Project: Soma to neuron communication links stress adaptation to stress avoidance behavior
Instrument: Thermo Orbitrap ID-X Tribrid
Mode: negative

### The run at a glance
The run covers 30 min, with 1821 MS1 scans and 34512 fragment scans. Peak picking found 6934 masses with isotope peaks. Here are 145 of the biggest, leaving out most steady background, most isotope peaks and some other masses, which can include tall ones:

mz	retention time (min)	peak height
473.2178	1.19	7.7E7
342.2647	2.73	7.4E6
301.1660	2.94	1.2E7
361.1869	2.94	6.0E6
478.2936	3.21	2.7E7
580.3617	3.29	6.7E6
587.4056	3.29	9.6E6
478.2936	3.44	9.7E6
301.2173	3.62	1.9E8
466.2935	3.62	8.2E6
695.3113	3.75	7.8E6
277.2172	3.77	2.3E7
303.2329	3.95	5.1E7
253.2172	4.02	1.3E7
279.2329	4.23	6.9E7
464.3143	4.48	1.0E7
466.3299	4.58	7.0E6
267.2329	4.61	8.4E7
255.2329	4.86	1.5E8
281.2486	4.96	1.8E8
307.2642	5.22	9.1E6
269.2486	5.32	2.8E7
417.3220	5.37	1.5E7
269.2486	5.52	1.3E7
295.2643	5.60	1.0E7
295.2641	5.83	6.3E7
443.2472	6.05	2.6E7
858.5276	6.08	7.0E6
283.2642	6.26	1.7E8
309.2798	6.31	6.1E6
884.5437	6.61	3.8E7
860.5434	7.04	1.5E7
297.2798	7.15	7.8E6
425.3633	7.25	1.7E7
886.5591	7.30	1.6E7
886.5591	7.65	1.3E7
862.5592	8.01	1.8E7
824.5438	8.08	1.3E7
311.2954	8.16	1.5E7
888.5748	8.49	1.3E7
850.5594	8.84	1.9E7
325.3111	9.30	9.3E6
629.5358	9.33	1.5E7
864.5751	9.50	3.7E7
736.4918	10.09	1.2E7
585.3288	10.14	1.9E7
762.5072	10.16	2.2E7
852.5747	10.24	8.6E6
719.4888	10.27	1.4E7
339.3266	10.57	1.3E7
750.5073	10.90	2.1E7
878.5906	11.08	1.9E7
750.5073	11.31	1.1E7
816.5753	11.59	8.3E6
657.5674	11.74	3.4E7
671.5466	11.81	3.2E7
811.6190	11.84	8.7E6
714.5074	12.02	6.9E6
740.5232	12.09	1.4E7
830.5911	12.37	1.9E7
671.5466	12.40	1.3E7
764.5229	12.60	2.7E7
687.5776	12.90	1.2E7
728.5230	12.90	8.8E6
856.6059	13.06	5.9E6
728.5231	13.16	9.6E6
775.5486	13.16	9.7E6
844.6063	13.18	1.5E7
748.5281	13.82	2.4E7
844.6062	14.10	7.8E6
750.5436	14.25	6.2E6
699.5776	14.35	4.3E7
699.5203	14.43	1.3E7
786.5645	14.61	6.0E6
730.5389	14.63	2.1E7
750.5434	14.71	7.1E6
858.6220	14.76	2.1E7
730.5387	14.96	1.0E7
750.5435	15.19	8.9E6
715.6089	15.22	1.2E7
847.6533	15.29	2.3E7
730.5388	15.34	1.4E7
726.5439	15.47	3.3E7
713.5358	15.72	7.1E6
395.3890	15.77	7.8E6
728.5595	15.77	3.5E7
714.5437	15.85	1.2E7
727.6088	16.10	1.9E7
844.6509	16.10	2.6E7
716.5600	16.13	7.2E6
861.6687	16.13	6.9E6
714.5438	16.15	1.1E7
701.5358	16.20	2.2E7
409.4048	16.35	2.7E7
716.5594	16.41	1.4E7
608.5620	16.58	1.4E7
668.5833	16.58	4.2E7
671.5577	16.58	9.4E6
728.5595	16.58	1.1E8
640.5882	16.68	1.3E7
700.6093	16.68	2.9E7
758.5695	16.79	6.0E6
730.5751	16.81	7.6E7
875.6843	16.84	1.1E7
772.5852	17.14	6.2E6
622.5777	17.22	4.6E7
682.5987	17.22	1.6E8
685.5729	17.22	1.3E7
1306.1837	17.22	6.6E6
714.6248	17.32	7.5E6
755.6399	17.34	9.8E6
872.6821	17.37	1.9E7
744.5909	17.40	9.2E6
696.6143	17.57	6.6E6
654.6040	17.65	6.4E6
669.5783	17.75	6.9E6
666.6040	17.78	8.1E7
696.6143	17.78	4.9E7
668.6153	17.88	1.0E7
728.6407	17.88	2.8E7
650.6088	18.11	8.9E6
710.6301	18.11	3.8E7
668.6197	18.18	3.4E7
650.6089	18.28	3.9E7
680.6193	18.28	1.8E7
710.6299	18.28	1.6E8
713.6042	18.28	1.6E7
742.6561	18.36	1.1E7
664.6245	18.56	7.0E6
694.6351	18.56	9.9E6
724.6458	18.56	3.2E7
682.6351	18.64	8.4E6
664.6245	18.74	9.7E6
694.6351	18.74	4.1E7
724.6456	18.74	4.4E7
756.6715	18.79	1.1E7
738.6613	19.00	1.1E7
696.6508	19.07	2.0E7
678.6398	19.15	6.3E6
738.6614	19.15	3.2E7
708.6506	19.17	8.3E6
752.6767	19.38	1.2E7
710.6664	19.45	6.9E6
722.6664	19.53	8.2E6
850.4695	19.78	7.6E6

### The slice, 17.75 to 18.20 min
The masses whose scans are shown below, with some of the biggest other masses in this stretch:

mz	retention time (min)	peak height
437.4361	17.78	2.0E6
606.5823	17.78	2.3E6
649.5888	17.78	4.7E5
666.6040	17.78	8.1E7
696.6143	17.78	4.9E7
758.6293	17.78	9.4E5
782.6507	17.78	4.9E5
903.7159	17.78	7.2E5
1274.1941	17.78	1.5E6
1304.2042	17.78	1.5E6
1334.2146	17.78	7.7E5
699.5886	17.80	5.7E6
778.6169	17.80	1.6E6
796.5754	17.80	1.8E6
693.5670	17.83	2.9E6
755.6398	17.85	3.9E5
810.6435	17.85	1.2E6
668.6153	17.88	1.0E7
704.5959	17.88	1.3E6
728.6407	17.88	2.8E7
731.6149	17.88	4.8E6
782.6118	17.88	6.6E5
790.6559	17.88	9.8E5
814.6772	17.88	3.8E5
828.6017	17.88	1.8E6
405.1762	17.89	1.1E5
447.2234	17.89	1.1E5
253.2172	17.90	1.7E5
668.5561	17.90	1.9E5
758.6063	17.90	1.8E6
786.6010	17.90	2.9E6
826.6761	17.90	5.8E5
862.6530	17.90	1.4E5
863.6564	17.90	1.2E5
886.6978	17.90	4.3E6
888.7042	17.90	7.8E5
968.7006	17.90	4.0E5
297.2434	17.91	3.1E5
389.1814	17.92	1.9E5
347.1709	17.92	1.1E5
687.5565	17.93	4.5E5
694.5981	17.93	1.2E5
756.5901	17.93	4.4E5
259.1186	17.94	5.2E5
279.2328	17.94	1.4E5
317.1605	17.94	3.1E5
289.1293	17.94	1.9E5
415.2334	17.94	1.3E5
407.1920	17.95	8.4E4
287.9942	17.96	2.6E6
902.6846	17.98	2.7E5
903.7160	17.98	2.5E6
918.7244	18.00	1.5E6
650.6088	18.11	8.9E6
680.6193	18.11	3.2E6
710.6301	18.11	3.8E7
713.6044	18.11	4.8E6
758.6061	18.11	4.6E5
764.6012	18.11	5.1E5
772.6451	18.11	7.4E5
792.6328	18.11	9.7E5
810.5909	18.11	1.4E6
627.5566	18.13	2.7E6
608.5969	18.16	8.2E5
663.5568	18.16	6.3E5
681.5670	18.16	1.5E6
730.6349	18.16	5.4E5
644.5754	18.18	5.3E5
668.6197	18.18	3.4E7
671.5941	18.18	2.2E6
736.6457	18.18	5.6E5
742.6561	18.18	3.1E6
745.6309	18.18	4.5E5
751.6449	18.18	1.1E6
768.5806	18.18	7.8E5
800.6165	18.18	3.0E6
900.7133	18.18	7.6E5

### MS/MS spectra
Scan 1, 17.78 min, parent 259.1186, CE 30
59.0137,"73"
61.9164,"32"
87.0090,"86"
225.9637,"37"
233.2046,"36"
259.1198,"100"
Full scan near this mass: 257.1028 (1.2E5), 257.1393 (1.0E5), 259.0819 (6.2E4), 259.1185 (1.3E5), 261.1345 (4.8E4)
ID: Fragment formulas: 87.0090 C3H3O3-, 59.0137 C2H3O2-. Best ion formula, uncertain: C12H19O6-. (p = 0.89).
Structure candidates for C12H20O6 [M-H]-, most likely first:
  8-[(2S,4S)-2,4-dihydroxy-3-oxooxolan-2-yl]octanoic acid, O=C(O)CCCCCCCC1(O)OCC(O)C1=O (18%)
  CC(=O)OCCCC(O)CC1CC(O)CC(=O)O1 (8%)
  none of these (74%)

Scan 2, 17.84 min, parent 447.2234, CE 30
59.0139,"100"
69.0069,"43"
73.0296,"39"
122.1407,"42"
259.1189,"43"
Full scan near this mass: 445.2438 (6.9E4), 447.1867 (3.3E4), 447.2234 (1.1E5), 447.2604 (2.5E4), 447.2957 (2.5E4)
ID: Fragments: 259.1189 C12H19O6-, 73.0296 C3H5O2-, 59.0139 C2H3O2-. Ion formula C21H35O10-; adduct and structure open. (p = 0.92)

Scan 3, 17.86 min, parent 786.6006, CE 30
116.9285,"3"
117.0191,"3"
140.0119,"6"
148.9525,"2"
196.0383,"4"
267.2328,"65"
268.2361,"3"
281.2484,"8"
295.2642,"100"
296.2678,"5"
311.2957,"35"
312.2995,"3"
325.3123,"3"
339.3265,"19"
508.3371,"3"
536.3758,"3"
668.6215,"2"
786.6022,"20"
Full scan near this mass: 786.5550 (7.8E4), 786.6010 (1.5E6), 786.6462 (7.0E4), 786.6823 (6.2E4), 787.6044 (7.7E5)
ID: Peaks explained: 295.2642 C19H35O2-, 267.2328 C17H31O2-. [M-H]- of PE 39:1, C44H86NO8P (rule-based lipid annotation). Sum composition; the individual chains are not resolved.

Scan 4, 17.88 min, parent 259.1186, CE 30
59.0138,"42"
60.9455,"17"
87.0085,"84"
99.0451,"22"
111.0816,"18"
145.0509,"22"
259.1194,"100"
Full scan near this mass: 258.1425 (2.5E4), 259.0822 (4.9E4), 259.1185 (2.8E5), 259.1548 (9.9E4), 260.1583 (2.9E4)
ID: Assigned ions: 145.0509 C6H9O4-, 111.0816 C7H11O-, 99.0451 C5H7O2-, 87.0085 C3H3O3-, 59.0138 C2H3O2-. Ion formula C12H19O6-; adduct and structure open. (p = 0.99)

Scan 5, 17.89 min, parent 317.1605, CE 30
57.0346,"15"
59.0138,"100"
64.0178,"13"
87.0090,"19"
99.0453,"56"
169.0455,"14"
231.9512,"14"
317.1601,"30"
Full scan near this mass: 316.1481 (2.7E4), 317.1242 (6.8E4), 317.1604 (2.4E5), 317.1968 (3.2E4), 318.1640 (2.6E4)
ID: Fragment formulas: 99.0453 C5H7O2-, 87.0090 C3H3O3-, 59.0138 C2H3O2-, 57.0346 C3H5O-. Ion formula C15H25O7-; adduct and structure open. (p = 0.97)

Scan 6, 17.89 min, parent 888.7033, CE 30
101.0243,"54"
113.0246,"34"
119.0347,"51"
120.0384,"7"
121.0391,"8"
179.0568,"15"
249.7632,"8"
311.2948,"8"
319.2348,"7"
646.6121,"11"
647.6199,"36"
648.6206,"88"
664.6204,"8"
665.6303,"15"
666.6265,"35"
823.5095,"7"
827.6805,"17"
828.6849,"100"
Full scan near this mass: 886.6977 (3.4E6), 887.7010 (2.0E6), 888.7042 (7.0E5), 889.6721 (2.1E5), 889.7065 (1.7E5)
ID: Best ion formula, uncertain: C50H96NO11-. The selected precursor is its M+2 isotope peak.

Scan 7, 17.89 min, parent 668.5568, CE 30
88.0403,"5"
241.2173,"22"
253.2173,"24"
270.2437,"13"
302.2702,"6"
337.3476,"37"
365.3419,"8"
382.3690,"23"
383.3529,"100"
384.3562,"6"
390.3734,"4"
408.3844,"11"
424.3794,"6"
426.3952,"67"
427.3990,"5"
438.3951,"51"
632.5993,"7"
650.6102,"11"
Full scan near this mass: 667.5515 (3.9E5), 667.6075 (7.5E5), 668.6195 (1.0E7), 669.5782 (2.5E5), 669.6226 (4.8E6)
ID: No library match. Candidate ion formulas, none certain: C38H74N3O6- 0.27. The spectrum may be mixed.

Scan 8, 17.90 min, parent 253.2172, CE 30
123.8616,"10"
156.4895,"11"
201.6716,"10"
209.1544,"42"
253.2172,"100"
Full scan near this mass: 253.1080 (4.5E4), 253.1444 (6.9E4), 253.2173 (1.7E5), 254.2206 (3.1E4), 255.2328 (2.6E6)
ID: C16H29O2-; most likely C16H30O2 as [M-H]-. No structure assigned. A better scan would help confirm this. (p = 0.70)

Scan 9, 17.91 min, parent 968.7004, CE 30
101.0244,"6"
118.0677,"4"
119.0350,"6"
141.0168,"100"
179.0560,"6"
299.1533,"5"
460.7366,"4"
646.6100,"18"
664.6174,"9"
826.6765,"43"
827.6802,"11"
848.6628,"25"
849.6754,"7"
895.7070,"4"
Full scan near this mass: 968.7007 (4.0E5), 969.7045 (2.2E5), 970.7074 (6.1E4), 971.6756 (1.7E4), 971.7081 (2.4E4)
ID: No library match. No confident formula.

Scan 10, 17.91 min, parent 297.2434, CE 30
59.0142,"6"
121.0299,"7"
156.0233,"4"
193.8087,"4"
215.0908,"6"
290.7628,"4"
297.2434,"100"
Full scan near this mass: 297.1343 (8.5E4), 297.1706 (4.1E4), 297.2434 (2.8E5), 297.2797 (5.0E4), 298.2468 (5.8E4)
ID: Ion formula C18H33O3-; adduct and structure open. A better scan would help confirm this.

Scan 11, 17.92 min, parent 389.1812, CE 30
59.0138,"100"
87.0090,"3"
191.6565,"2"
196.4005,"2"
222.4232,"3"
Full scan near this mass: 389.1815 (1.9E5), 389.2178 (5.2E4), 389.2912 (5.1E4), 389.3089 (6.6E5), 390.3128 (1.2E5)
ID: Best ion formula, uncertain: C18H29O9-. (p = 0.67) The spectrum may be mixed.

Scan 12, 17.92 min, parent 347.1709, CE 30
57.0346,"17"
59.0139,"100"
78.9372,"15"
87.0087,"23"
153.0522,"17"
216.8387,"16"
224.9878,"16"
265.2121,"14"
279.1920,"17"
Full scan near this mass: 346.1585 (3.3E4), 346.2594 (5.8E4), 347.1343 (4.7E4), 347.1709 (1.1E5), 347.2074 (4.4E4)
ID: Peaks explained: 87.0087 C3H3O3-, 59.0139 C2H3O2-, 57.0346 C3H5O-. Best ion formula, uncertain: C16H27O8-. (p = 0.75) The spectrum may be mixed.

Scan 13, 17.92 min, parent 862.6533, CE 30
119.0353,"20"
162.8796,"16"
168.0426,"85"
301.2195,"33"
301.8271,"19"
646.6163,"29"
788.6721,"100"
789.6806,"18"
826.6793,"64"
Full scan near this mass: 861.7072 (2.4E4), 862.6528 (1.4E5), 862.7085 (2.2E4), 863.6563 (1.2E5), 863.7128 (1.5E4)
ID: Ion formula C47H93NO10P-; adduct and structure open. A better scan would help confirm this.

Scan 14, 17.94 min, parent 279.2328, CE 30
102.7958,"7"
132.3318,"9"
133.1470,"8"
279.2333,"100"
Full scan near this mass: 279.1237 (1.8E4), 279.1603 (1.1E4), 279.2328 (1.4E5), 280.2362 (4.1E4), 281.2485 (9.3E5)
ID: Ion formula C18H31O2-; adduct and structure open. Possibly formed in the source.

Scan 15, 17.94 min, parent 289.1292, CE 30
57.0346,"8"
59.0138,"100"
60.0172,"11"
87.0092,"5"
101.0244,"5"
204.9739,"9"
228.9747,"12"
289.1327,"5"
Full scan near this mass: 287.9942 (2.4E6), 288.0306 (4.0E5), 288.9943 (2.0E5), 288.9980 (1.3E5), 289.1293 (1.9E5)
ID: Best ion formula, uncertain: C13H21O7-. A better scan would help confirm this. (p = 0.79) The spectrum may be mixed.

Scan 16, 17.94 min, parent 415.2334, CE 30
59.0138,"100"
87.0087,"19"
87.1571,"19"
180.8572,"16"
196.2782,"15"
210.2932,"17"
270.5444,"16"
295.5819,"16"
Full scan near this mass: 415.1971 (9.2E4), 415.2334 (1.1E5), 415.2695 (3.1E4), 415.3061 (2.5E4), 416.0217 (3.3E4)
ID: Fragments: 87.0087 C3H3O3-, 59.0138 C2H3O2-. Ion formula C21H35O8-; adduct and structure open. (p = 0.91) The spectrum may be mixed.

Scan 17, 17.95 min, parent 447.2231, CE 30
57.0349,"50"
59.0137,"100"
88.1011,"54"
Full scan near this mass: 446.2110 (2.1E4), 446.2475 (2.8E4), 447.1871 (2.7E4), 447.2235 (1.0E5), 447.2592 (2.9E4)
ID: Assigned ions: 59.0137 C2H3O2-, 57.0349 C3H5O-. Best ion formula, uncertain: C21H35O10-. (p = 0.66)

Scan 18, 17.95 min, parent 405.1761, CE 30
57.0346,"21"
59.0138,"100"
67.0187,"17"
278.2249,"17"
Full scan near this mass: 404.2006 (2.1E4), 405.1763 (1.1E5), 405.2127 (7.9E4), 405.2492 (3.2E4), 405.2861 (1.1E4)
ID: Fragment formulas: 67.0187 C4H3O-, 59.0138 C2H3O2-, 57.0346 C3H5O-. Best ion formula, uncertain: C18H29O10-. (p = 0.90) The spectrum may be mixed.

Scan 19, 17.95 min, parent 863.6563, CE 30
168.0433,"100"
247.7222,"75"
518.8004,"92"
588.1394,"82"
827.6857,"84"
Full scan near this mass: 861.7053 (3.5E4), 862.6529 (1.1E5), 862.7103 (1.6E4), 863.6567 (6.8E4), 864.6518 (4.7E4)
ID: Ion formula C47H93NO10P-; adduct and structure open. The selected precursor is its M+1 isotope peak.

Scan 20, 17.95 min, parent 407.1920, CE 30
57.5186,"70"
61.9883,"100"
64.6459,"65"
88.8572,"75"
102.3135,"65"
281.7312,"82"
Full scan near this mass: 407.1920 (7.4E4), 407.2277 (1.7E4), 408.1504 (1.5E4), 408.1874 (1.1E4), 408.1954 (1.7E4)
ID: Best ion formula, uncertain: C18H31O10-. A better scan would help confirm this. Much of the strong signal is not assigned to this ion.

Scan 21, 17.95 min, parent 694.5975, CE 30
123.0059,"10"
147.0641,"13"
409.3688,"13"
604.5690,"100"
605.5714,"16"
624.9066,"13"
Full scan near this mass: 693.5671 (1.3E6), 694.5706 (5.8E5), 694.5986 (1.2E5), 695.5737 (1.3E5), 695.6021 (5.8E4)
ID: Best ion formula, uncertain: C42H80NO6-. A better scan would help confirm this. (p = 0.71) The spectrum may be mixed.

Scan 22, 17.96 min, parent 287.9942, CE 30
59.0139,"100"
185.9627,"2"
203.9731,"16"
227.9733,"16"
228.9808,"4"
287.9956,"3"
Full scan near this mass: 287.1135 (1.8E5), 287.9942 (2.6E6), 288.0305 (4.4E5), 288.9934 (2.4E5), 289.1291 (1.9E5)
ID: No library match. Candidate ion formulas, none certain: C8H8N3O5P2- 0.60. The first would be C8H9N3O5P2 as [M-H]-. Under C8H8N3O5P2-: fragment formulas: 227.9733 C6H4N3O3P2-, 203.9731 C4H4N3O3P2-, 59.0139 C2H3O2-. Neutral losses: C2H4O2 to 227.9733.

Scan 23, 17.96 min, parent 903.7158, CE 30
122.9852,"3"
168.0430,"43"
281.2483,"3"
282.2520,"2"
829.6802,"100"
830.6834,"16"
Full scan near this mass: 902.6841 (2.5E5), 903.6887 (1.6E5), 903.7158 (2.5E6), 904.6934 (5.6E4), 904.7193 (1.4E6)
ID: Assigned product ions: 829.6802 C47H94N2O7P-, 168.0430 C4H11NO4P-. A weak lead: SM 43:1;O3, C48H97N2O7P, [M+CH3COO]-. (p = 0.68)

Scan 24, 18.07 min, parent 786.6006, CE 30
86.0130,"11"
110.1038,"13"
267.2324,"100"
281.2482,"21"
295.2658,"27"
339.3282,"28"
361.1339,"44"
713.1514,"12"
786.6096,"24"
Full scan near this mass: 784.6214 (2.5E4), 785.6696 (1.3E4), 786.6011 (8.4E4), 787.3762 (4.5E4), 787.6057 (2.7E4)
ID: Best ion formula, uncertain: C44H85NO8P-. A better scan would help confirm this.

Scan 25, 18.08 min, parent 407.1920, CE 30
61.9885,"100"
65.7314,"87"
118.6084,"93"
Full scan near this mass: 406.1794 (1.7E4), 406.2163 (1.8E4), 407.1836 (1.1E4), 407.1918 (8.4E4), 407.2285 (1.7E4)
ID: Best ion formula, uncertain: C18H31O10-. Another ion of the same compound would help confirm this. Much of the strong signal is not assigned to this ion.

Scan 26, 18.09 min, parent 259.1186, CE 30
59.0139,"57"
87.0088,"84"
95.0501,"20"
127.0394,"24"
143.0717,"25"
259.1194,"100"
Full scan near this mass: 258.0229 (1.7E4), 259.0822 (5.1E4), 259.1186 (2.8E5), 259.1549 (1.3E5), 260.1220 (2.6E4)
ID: Fragment formulas: 143.0717 C7H11O3-, 127.0394 C6H7O3-, 95.0501 C6H7O-, 87.0088 C3H3O3-, 59.0139 C2H3O2-. Ion formula C12H19O6-; adduct and structure open. (p = 0.97)

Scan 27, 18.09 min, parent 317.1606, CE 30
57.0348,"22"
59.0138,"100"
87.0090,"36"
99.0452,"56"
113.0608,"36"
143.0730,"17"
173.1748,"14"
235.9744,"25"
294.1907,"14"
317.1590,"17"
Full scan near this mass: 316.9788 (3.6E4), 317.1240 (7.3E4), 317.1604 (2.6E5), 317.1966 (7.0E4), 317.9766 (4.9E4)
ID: Fragments: 113.0608 C6H9O2-, 99.0452 C5H7O2-, 87.0090 C3H3O3-, 59.0138 C2H3O2-, 57.0348 C3H5O-. Ion formula C15H25O7-; adduct and structure open. (p = 0.92)

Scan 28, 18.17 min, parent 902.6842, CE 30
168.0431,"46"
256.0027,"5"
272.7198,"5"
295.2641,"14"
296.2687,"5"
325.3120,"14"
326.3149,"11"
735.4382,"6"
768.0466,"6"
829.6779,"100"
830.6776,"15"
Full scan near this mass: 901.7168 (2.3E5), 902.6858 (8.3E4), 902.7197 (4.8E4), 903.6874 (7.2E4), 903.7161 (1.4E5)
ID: Assigned ions: 325.3120 C21H41O2-, 295.2641 C19H35O2-, 168.0431 C4H11NO4P-. Ion formula C50H97NO10P-; adduct and structure open.

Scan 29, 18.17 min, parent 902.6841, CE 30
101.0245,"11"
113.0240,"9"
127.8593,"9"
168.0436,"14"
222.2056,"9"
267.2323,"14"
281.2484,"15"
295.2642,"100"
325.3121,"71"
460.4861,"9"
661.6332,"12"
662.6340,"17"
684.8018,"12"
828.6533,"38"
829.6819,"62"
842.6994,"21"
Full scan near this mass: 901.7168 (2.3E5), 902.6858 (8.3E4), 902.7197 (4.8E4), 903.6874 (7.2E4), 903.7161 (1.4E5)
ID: Fragment formulas: 325.3121 C21H41O2-, 295.2642 C19H35O2-, 281.2484 C18H33O2-, 267.2323 C17H31O2-. The fragments point to phosphatidylcholine: PC 19:1_21:0, C48H94NO8P, [M+CH3COO]-. Double-bond positions are not determined.

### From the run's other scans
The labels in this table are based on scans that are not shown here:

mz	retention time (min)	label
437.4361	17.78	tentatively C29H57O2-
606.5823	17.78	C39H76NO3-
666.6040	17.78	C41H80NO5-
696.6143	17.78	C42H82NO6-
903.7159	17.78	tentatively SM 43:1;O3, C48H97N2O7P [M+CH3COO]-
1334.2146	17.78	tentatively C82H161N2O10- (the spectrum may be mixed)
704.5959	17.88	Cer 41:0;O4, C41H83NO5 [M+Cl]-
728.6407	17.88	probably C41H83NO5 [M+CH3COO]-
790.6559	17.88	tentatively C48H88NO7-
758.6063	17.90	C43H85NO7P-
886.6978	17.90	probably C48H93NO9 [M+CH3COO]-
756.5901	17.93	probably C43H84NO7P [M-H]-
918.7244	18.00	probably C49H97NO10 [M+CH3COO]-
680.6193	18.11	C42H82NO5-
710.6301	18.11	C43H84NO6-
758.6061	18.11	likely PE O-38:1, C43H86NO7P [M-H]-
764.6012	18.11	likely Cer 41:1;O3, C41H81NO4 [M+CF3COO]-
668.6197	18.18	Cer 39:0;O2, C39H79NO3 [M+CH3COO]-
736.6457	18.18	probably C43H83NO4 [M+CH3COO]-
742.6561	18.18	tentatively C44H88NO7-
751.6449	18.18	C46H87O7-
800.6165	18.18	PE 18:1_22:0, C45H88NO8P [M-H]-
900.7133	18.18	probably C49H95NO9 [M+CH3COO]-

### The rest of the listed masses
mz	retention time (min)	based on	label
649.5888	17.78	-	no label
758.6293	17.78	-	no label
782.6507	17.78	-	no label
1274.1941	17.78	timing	probably [2M-H]- of the molecule that gives 696.6143 (C40H79NO4)
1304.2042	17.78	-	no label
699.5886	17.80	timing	probably [M+NO3]- of the molecule that gives 696.6143 (C40H79NO4)
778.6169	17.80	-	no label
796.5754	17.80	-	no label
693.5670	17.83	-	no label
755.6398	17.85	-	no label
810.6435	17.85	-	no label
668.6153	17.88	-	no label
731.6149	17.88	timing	probably [M+NO3]- of the molecule that gives 704.5959 (Cer 41:0;O4)
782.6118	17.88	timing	probably [M+CF3COO]- of the molecule that gives 704.5959 (Cer 41:0;O4)
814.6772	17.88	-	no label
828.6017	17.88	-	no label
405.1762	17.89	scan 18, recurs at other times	tentatively C18H29O10- (the spectrum may be mixed) (perhaps background, or a peak's tail)
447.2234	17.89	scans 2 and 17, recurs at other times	C21H35O10- (perhaps background, or a peak's tail)
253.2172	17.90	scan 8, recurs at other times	probably C16H30O2 [M-H]- (perhaps background, or a peak's tail)
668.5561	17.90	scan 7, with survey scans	probably an isotope peak of 667.5516
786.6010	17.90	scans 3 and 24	PE 39:1, C44H86NO8P [M-H]-
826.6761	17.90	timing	probably [M-H]- of the molecule that gives 886.6978 (C48H93NO9)
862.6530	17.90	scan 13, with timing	probably C47H93NO10P-, though it may just be [M+Cl]- of the molecule that gives 886.6978 (C48H93NO9)
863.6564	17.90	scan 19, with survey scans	probably an isotope peak of 862.6530
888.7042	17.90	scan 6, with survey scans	probably an isotope peak of 886.6978
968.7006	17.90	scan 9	no label
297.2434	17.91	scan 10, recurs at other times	probably C18H33O3- (perhaps background, or a peak's tail)
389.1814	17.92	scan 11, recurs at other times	tentatively C18H29O9- (the spectrum may be mixed) (perhaps background, or a peak's tail)
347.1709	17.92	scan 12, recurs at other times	tentatively C16H27O8- (the spectrum may be mixed) (perhaps background, or a peak's tail)
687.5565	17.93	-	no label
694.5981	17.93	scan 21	tentatively C42H80NO6- (the spectrum may be mixed)
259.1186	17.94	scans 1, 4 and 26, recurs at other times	tentatively C12H19O6- (perhaps background, or a peak's tail)
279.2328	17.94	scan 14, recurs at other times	probably C18H31O2- (perhaps background, or a peak's tail)
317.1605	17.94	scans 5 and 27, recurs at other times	C15H25O7- (perhaps background, or a peak's tail)
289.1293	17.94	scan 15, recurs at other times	tentatively C13H21O7- (the spectrum may be mixed) (perhaps background, or a peak's tail)
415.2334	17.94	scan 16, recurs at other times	C21H35O8- (the spectrum may be mixed) (perhaps background, or a peak's tail)
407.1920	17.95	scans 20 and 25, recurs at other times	tentatively C18H31O10- (the spectrum may be mixed) (perhaps background, or a peak's tail)
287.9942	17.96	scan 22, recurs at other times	no label (perhaps background, or a peak's tail)
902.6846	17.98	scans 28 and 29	PC 19:1_21:0, C48H94NO8P [M+CH3COO]-
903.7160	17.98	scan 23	tentatively SM 43:1;O3, C48H97N2O7P [M+CH3COO]-
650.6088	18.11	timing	probably [M-H]- of the molecule that gives 764.6012 (likely Cer 41:1;O3)
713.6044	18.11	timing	probably [M+NO3]- of the molecule that gives 764.6012 (likely Cer 41:1;O3)
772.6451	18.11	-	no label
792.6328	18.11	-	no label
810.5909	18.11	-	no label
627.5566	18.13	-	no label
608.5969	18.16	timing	probably [M-H]- of the molecule that gives 668.6197 (Cer 39:0;O2)
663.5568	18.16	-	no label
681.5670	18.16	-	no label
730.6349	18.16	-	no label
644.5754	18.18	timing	probably [M+Cl]- of the molecule that gives 668.6197 (Cer 39:0;O2)
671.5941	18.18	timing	probably [M+NO3]- of the molecule that gives 668.6197 (Cer 39:0;O2)
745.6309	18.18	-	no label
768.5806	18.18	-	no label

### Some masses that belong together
- At 17.78 min, 3 masses probably come from one molecule, C40H79NO4: 696.6143 [M+CH3COO]-, 699.5886 [M+NO3]- and 1274.1941 [2M-H]-.
- At 17.88 min, 3 masses probably come from one molecule, Cer 41:0;O4 (C41H83NO5): 704.5959 [M+Cl]-, 731.6149 [M+NO3]- and 782.6118 [M+CF3COO]-.
- At 17.90 min, 2 masses probably come from one molecule, C48H93NO9: 886.6978 [M+CH3COO]- and 826.6761 [M-H]-.
- At 18.11 min, 3 masses probably come from one molecule, likely Cer 41:1;O3 (C41H81NO4): 764.6012 [M+CF3COO]-, 650.6088 [M-H]- and 713.6044 [M+NO3]-.
- At 18.18 min, 4 masses probably come from one molecule, Cer 39:0;O2 (C39H79NO3): 668.6197 [M+CH3COO]-, 608.5969 [M-H]-, 644.5754 [M+Cl]- and 671.5941 [M+NO3]-.